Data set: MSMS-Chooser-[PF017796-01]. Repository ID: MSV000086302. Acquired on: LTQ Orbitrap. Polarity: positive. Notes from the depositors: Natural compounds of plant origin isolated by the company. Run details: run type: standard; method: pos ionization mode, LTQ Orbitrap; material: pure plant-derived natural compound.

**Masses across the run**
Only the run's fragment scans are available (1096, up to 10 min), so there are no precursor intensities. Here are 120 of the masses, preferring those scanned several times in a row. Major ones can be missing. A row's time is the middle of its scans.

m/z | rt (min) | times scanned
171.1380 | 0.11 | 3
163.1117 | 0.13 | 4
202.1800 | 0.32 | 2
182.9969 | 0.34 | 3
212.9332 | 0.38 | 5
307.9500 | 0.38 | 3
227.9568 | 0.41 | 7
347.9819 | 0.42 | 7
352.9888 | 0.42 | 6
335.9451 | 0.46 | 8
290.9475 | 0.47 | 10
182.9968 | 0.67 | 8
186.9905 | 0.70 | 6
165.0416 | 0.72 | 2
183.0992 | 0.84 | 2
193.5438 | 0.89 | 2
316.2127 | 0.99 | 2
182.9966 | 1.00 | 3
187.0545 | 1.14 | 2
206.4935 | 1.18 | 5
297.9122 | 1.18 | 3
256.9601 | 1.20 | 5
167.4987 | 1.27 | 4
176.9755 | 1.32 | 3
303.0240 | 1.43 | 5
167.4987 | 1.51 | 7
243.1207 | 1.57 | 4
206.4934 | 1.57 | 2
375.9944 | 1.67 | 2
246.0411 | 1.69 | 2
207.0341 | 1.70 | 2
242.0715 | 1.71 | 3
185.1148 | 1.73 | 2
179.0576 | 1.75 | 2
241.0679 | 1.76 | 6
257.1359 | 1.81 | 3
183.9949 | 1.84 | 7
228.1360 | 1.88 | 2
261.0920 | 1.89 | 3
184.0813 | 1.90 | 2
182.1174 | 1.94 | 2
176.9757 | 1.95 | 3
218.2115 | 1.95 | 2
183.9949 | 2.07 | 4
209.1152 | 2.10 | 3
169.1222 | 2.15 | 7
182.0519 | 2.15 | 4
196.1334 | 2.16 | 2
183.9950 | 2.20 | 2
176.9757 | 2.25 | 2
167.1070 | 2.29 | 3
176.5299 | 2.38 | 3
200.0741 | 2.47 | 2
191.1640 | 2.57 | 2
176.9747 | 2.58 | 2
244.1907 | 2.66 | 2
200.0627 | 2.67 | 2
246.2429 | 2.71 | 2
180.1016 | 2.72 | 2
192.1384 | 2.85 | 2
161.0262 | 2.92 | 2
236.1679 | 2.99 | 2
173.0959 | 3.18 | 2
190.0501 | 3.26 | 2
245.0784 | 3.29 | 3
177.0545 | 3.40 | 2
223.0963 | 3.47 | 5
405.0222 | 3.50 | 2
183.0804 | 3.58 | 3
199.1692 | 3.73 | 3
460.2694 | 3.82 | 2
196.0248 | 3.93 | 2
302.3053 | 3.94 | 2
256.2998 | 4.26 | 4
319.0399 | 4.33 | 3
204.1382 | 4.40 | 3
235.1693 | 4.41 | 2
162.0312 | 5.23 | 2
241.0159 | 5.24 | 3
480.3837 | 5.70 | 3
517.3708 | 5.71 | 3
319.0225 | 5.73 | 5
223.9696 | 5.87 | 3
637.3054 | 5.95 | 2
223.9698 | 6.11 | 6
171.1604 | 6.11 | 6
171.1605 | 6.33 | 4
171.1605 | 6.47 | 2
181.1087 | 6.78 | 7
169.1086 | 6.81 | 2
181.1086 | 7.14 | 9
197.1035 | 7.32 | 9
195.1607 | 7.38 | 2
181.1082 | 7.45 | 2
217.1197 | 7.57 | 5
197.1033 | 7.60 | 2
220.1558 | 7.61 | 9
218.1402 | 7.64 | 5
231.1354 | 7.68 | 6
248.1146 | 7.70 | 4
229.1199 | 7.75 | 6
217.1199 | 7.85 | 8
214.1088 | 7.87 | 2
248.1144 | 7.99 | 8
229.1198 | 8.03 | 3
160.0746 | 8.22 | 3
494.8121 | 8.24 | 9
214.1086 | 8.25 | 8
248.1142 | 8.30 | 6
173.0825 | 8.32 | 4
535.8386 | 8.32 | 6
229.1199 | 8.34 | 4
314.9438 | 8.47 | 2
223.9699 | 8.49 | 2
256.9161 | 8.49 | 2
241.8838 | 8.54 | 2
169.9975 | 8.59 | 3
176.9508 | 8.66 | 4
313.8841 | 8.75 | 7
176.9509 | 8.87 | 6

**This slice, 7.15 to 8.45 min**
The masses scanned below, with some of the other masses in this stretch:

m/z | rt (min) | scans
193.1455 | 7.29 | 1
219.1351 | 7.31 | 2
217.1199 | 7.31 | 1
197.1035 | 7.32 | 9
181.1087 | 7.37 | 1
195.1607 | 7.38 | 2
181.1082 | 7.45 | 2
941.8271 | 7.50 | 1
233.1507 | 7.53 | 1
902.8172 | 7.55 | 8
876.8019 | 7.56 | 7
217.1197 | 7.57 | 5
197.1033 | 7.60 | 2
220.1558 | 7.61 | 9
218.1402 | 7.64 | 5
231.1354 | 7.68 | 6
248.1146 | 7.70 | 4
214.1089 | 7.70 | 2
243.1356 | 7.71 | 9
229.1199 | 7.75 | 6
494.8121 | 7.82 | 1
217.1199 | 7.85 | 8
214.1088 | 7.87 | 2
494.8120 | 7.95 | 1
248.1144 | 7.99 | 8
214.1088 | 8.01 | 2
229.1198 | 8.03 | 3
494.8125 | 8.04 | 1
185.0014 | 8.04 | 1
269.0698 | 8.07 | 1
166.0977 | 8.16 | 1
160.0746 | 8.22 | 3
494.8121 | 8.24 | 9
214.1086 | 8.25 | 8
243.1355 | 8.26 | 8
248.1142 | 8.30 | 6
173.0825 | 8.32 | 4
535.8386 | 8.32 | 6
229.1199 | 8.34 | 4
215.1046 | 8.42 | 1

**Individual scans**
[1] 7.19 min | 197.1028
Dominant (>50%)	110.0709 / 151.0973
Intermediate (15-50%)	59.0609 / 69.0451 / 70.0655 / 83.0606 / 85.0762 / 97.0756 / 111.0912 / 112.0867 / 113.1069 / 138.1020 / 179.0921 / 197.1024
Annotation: Best ion formula, uncertain: C8H13N4O2+. (p = 0.88).
Assigned peaks: m/z 59.0609 C2H7N2+ loss of C6H6N2O2; m/z 69.0451 C3H5N2+ loss of C5H8N2O2; m/z 70.0655 C4H8N+ loss of C4H5N3O2; m/z 83.0606 C4H7N2+ loss of C4H6N2O2; m/z 85.0762 C4H9N2+ loss of C4H4N2O2; m/z 97.0756 C5H9N2+ loss of C3H4N2O2; m/z 110.0709 C5H8N3+ loss of C3H5NO2; m/z 111.0912 C6H11N2+ loss of C2H2N2O2; m/z 112.0867 C5H10N3+ loss of C3H3NO2; m/z 113.1069 C6H13N2+ loss of C2N2O2; m/z 138.1020 C7H12N3+ loss of CHNO2; m/z 151.0973 C7H11N4+ loss of CH2O2; m/z 179.0921 C8H11N4O+ loss of H2O; m/z 197.1024 C8H13N4O2+ (precursor)

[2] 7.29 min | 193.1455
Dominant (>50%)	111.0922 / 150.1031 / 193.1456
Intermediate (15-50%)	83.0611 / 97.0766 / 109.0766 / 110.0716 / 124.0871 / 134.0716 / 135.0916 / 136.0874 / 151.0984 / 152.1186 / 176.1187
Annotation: Best ion formula, uncertain: C10H17N4+. (p = 0.81).
Assigned peaks: m/z 83.0611 C4H7N2+ loss of C6H10N2; m/z 97.0766 C5H9N2+ loss of C5H8N2; m/z 109.0766 C6H9N2+ loss of C4H8N2; m/z 110.0716 C5H8N3+ loss of C5H9N; m/z 111.0922 C6H11N2+ loss of C4H6N2; m/z 124.0871 C6H10N3+ loss of C4H7N; m/z 134.0716 C7H8N3+ loss of C3H9N; m/z 135.0916 C8H11N2+ loss of C2H6N2; m/z 136.0874 C7H10N3+ loss of C3H7N; m/z 150.1031 C8H12N3+ loss of C2H5N; m/z 151.0984 C7H11N4+ loss of C3H6; m/z 152.1186 C8H14N3+ loss of C2H3N; m/z 176.1187 C10H14N3+ loss of NH3; m/z 193.1456 C10H17N4+ (precursor)

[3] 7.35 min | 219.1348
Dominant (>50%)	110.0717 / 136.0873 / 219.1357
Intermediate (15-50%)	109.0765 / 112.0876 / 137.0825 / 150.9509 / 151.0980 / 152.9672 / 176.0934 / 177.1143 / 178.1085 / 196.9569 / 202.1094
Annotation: Best ion formula, uncertain: C10H15N6+. (p = 0.74).
Assigned peaks: m/z 109.0765 C6H9N2+ loss of C4H6N4; m/z 110.0717 C5H8N3+ loss of C5H7N3; m/z 112.0876 C5H10N3+ loss of C5H5N3; m/z 136.0873 C7H10N3+ loss of C3H5N3; m/z 137.0825 C6H9N4+ loss of C4H6N2; m/z 151.0980 C7H11N4+ loss of C3H4N2; m/z 176.0934 C8H10N5+ loss of C2H5N; m/z 178.1085 C8H12N5+ loss of C2H3N; m/z 202.1094 C10H12N5+ loss of NH3; m/z 219.1357 C10H15N6+ (precursor)

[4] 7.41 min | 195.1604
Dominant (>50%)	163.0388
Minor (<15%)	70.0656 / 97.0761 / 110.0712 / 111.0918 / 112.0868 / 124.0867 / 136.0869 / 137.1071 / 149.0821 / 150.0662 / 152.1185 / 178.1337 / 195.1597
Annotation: Best ion formula, uncertain: C10H19N4+. Much of the strong signal is not assigned to this ion.

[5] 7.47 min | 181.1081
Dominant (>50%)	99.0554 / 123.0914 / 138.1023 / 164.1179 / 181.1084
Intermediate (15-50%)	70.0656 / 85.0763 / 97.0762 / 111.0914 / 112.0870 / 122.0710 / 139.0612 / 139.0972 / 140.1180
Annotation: Likely formula C8H12N4O ([M+H]+, ion C8H13N4O+). (p = 0.83).
Assigned peaks: m/z 70.0656 C4H8N+ loss of C4H5N3O; m/z 85.0763 C4H9N2+ loss of C4H4N2O; m/z 97.0762 C5H9N2+ loss of C3H4N2O; m/z 99.0554 C4H7N2O+ loss of C4H6N2; m/z 111.0914 C6H11N2+ loss of C2H2N2O; m/z 112.0870 C5H10N3+ loss of C3H3NO; m/z 122.0710 C6H8N3+ loss of C2H5NO; m/z 123.0914 C7H11N2+ loss of CH2N2O; m/z 138.1023 C7H12N3+ loss of HNCO; m/z 139.0612 C5H7N4O+ loss of C3H6; m/z 139.0972 C6H11N4+ loss of C2H2O; m/z 181.1084 C8H13N4O+ (precursor)

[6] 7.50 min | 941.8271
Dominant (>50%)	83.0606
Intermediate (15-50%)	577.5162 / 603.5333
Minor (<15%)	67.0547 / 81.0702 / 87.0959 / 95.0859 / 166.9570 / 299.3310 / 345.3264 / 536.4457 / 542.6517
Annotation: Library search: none. Formula: undetermined. By mass alone: 95.0859 C7H11+, 83.0606 C4H7N2+, 81.0702 C6H9+, 67.0547 C5H7+.

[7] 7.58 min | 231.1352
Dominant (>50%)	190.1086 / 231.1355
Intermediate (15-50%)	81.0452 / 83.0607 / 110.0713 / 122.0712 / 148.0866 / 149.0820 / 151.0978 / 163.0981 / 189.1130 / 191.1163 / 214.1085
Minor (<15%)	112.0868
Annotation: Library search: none. Formula candidates: C11H15N6+, score 0.75. Assuming C11H15N6+: assigned product ions: 214.1085 C11H12N5+, 190.1086 C9H12N5+, 189.1130 C10H13N4+, 163.0981 C8H11N4+, 151.0978 C7H11N4+, 149.0820 C7H9N4+, 148.0866 C8H10N3+, 122.0712 C6H8N3+, 112.0868 C5H10N3+, 110.0713 C5H8N3+, 83.0607 C4H7N2+, 81.0452 C4H5N2+. Precursor loses NH3 to 214.1085.

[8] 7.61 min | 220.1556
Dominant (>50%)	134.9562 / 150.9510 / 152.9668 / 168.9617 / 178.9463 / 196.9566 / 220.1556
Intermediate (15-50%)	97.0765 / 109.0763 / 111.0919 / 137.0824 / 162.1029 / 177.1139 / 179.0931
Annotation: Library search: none. Formula: undetermined. By mass alone: 111.0919 C6H11N2+, 109.0763 C6H9N2+, 97.0765 C5H9N2+.

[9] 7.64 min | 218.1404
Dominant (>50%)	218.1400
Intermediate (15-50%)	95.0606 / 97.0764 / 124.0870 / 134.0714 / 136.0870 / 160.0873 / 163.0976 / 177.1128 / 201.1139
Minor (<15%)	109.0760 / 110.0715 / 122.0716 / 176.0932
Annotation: Best ion formula, uncertain: C11H16N5+. This spectrum alone may not be enough to confirm it. (p = 0.79).
Assigned peaks: m/z 95.0606 C5H7N2+ loss of C6H9N3; m/z 97.0764 C5H9N2+ loss of C6H7N3; m/z 109.0760 C6H9N2+ loss of C5H7N3; m/z 110.0715 C5H8N3+ loss of C6H8N2; m/z 122.0716 C6H8N3+ loss of C5H8N2; m/z 124.0870 C6H10N3+ loss of C5H6N2; m/z 134.0714 C7H8N3+ loss of C4H8N2; m/z 136.0870 C7H10N3+ loss of C4H6N2; m/z 160.0873 C9H10N3+ loss of C2H6N2; m/z 163.0976 C8H11N4+ loss of C3H5N; m/z 176.0932 C8H10N5+ loss of C3H6; m/z 201.1139 C11H13N4+ loss of NH3; m/z 218.1400 C11H16N5+ (precursor)

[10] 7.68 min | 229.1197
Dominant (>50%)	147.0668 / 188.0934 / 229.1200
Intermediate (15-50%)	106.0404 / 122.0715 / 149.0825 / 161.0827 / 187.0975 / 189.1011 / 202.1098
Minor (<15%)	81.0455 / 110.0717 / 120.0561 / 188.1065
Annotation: Ion formula C11H13N6+; adduct and structure open. This ion alone may not settle the call. (p = 0.96).
Assigned peaks: m/z 81.0455 C4H5N2+ loss of C7H8N4; m/z 106.0404 C5H4N3+ loss of C6H9N3; m/z 110.0717 C5H8N3+ loss of C6H5N3; m/z 120.0561 C6H6N3+ loss of C5H7N3; m/z 122.0715 C6H8N3+ loss of C5H5N3; m/z 147.0668 C7H7N4+ loss of C4H6N2; m/z 149.0825 C7H9N4+ loss of C4H4N2; m/z 161.0827 C8H9N4+ loss of C3H4N2; m/z 187.0975 C10H11N4+ loss of CH2N2; m/z 188.0934 C9H10N5+ loss of C2H3N; m/z 188.1065 C10H12N4+•; m/z 189.1011 C9H11N5+•; m/z 202.1098 C10H12N5+ loss of HCN; m/z 229.1200 C11H13N6+ (precursor)

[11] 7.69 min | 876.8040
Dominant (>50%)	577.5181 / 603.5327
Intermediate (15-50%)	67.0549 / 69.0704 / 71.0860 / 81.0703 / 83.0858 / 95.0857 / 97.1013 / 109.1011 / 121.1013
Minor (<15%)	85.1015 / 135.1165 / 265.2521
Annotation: Level 3: TG 52:2 | C55H102O6 | [M+NH4]+. Only the total of carbons and double bonds is known.
Assigned peaks: m/z 67.0549 C5H7+; m/z 69.0704 C5H9+; m/z 71.0860 C5H11+; m/z 81.0703 C6H9+; m/z 83.0858 C6H11+; m/z 85.1015 C6H13+; m/z 95.0857 C7H11+; m/z 97.1013 C7H13+; m/z 109.1011 C8H13+; m/z 121.1013 C9H13+; m/z 135.1165 C10H15+; m/z 265.2521 C18H33O+; m/z 577.5181 C37H69O4+; m/z 603.5327 C39H71O4+

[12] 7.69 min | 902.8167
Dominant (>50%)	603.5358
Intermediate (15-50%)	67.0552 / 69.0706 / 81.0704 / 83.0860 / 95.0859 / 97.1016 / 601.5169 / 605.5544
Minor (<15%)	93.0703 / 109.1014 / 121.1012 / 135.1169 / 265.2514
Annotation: triacylglycerol; TG 54:3; C57H104O6; [M+NH4]+.
Assigned peaks: m/z 67.0552 C5H7+; m/z 69.0706 C5H9+; m/z 81.0704 C6H9+; m/z 83.0860 C6H11+; m/z 93.0703 C7H9+; m/z 95.0859 C7H11+; m/z 97.1016 C7H13+; m/z 109.1014 C8H13+; m/z 121.1012 C9H13+; m/z 135.1169 C10H15+; m/z 265.2514 C18H33O+; m/z 601.5169 C39H69O4+; m/z 603.5358 C39H71O4+

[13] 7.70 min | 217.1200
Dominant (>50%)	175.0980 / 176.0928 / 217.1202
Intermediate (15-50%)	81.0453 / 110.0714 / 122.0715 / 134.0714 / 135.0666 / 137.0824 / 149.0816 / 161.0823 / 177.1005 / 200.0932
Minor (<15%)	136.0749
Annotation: Best ion formula, uncertain: C10H13N6+. (p = 0.74).
Assigned peaks: m/z 81.0453 C4H5N2+ loss of C6H8N4; m/z 110.0714 C5H8N3+ loss of C5H5N3; m/z 122.0715 C6H8N3+ loss of C4H5N3; m/z 134.0714 C7H8N3+ loss of C3H5N3; m/z 135.0666 C6H7N4+ loss of C4H6N2; m/z 136.0749 C6H8N4+•; m/z 137.0824 C6H9N4+ loss of C4H4N2; m/z 149.0816 C7H9N4+ loss of C3H4N2; m/z 161.0823 C8H9N4+ loss of C2H4N2; m/z 175.0980 C9H11N4+ loss of CH2N2; m/z 176.0928 C8H10N5+ loss of C2H3N; m/z 177.1005 C8H11N5+•; m/z 200.0932 C10H10N5+ loss of NH3; m/z 217.1202 C10H13N6+ (precursor)

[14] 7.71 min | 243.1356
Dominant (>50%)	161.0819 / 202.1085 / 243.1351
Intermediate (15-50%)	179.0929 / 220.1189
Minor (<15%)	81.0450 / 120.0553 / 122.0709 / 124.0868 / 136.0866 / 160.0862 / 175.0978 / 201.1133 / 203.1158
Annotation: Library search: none. Formula: undetermined. By mass alone: 160.0862 C9H10N3+, 136.0866 C7H10N3+, 124.0868 C6H10N3+, 122.0709 C6H8N3+, 120.0553 C6H6N3+, 81.0450 C4H5N2+.

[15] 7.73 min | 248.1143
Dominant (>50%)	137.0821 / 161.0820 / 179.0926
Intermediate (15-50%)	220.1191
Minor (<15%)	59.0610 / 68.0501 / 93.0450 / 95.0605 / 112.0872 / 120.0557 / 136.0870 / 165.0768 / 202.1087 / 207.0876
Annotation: Best ion formula, uncertain: C11H14N5O2+. (p = 0.61).
Assigned peaks: m/z 59.0610 C2H7N2+ loss of C9H7N3O2; m/z 68.0501 C4H6N+ loss of C7H8N4O2; m/z 93.0450 C5H5N2+ loss of C6H9N3O2; m/z 95.0605 C5H7N2+ loss of C6H7N3O2; m/z 112.0872 C5H10N3+ loss of C6H4N2O2; m/z 120.0557 C6H6N3+ loss of C5H8N2O2; m/z 136.0870 C7H10N3+ loss of C4H4N2O2; m/z 137.0821 C6H9N4+ loss of C5H5NO2; m/z 161.0820 C8H9N4+ loss of C3H5NO2; m/z 165.0768 C7H9N4O+ loss of C4H5NO; m/z 179.0926 C8H11N4O+ loss of C3H3NO; m/z 202.1087 C10H12N5+ loss of CH2O2; m/z 207.0876 C9H11N4O2+ loss of C2H3N; m/z 220.1191 C10H14N5O+ loss of CO

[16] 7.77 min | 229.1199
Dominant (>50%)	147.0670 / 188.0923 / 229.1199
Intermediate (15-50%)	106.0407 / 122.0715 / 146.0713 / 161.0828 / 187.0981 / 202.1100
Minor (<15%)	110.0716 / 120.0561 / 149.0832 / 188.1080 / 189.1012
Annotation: Best ion formula, uncertain: C11H13N6+. (p = 0.57).
Assigned peaks: m/z 106.0407 C5H4N3+ loss of C6H9N3; m/z 110.0716 C5H8N3+ loss of C6H5N3; m/z 120.0561 C6H6N3+ loss of C5H7N3; m/z 122.0715 C6H8N3+ loss of C5H5N3; m/z 146.0713 C8H8N3+ loss of C3H5N3; m/z 147.0670 C7H7N4+ loss of C4H6N2; m/z 161.0828 C8H9N4+ loss of C3H4N2; m/z 187.0981 C10H11N4+ loss of CH2N2; m/z 188.0923 C9H10N5+ loss of C2H3N; m/z 189.1012 C9H11N5+•; m/z 229.1199 C11H13N6+ (precursor)

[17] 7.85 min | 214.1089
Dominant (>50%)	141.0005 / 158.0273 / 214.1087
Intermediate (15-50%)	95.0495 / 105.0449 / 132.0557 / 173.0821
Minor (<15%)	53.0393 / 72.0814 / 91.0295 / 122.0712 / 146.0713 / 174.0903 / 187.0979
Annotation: Best ion formula, uncertain: C11H12N5+. Much of the strong signal is not assigned to this ion.

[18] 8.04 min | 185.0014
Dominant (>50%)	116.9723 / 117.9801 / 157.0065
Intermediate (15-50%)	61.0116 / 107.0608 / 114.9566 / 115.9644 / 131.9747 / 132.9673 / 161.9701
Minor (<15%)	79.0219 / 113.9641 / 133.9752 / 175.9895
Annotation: Likely inorganic or metal-containing ion. (p = 0.80)

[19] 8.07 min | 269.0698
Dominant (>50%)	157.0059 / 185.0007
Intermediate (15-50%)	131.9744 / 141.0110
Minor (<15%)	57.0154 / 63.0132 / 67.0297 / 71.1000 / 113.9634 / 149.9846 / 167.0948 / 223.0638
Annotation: Likely iron adduct ion: FeC9H17N4O2+. (p = 0.64)

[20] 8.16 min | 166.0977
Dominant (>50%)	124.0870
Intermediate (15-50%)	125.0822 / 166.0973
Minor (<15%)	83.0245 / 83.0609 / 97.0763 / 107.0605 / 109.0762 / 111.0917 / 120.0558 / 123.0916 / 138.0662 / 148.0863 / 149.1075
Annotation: Likely formula C8H11N3O ([M+H]+, ion C8H12N3O+). (p = 0.85).
Assigned peaks: m/z 83.0245 C3H3N2O+ loss of C5H9N; m/z 83.0609 C4H7N2+ loss of C4H5NO; m/z 97.0763 C5H9N2+ loss of C3H3NO; m/z 107.0605 C6H7N2+ loss of C2H5NO; m/z 109.0762 C6H9N2+ loss of C2H3NO; m/z 111.0917 C6H11N2+ loss of C2HNO; m/z 120.0558 C6H6N3+ loss of C2H6O; m/z 123.0916 C7H11N2+ loss of HNCO; m/z 124.0870 C6H10N3+ loss of C2H2O; m/z 138.0662 C6H8N3O+ loss of C2H4; m/z 148.0863 C8H10N3+ loss of H2O; m/z 166.0973 C8H12N3O+ (precursor)
Chance of each structure for C8H11N3O [M+H]+: N-(2,5-dimethylpyrimidin-4-yl)acetamide, CC(=O)Nc1nc(C)ncc1C (in silico) (0.09); CC(=O)Nc1cnc(C)nc1C (in silico) (0.04); CC(=O)Nc1nc(C)cnc1C (in silico) (0.04); other (0.83)

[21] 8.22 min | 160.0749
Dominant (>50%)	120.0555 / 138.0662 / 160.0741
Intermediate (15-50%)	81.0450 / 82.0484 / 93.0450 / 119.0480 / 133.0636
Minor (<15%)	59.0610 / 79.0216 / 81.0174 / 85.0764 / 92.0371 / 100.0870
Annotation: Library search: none. Formula: undetermined. Precursor loses HCN to 133.0636. By mass alone: 120.0555 C6H6N3+, 93.0450 C5H5N2+, 85.0764 C4H9N2+.

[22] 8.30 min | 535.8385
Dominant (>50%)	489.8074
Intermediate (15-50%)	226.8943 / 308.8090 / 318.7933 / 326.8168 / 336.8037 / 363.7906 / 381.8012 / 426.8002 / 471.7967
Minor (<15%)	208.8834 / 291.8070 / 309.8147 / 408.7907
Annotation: Likely inorganic or metal-containing ion. (p = 0.80)

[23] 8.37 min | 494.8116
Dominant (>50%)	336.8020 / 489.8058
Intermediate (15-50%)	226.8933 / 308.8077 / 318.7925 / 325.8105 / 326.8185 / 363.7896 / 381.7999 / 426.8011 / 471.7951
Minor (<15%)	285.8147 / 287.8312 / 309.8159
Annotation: Likely inorganic or metal-containing ion. (p = 0.80)

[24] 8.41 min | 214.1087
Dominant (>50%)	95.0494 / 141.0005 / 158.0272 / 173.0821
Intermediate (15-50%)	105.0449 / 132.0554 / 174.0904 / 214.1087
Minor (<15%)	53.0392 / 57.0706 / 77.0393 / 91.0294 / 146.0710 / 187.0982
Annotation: Best ion formula, uncertain: C11H12N5+. Much of the strong signal is not assigned to this ion.

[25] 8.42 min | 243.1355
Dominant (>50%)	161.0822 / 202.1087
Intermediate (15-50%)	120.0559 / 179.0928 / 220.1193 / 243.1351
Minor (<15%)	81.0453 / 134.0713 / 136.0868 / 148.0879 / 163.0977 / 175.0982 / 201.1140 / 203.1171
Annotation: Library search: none. Formula: undetermined. By mass alone: 136.0868 C7H10N3+, 134.0713 C7H8N3+, 81.0453 C4H5N2+.

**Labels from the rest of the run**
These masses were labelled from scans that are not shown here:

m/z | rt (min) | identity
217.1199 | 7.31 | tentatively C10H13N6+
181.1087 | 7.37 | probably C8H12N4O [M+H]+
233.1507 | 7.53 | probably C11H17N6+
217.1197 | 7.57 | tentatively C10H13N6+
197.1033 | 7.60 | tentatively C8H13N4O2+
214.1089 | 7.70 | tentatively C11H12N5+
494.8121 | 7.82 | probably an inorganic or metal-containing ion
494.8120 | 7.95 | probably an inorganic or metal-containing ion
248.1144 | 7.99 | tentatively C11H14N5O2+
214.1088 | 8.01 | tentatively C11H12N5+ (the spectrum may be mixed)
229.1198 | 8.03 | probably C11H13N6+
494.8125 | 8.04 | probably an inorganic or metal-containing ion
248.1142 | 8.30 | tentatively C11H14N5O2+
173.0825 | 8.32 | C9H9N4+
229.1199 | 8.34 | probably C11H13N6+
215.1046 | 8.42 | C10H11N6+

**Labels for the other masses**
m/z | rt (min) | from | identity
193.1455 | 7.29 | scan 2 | tentatively C10H17N4+
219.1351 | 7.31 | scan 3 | tentatively C10H15N6+
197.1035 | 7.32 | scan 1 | tentatively C8H13N4O2+
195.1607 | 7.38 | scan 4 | tentatively C10H19N4+ (the spectrum may be mixed)
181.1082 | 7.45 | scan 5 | probably C8H12N4O [M+H]+
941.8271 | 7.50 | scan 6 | unknown
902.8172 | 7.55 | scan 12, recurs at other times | TG 54:3, C57H104O6 [M+NH4]+ (perhaps background, or a peak's tail)
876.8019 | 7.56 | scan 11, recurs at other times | TG 52:2, C55H102O6 [M+NH4]+ (perhaps background, or a peak's tail)
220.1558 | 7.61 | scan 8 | unknown
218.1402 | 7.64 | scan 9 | tentatively C11H16N5+
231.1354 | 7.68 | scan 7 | unknown
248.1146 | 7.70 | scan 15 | tentatively C11H14N5O2+
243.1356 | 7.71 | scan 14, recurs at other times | unknown (perhaps background, or a peak's tail)
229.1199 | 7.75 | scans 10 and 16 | probably C11H13N6+
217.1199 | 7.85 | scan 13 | tentatively C10H13N6+
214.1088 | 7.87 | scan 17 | tentatively C11H12N5+ (the spectrum may be mixed)
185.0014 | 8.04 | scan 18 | probably an inorganic or metal-containing ion
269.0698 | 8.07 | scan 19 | probably an iron adduct ion
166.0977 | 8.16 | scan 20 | probably C8H11N3O [M+H]+
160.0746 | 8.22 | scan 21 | unknown
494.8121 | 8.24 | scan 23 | probably an inorganic or metal-containing ion
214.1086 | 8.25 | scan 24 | tentatively C11H12N5+ (the spectrum may be mixed)
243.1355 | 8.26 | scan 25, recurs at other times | unknown (perhaps background, or a peak's tail)
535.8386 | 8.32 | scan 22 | probably an inorganic or metal-containing ion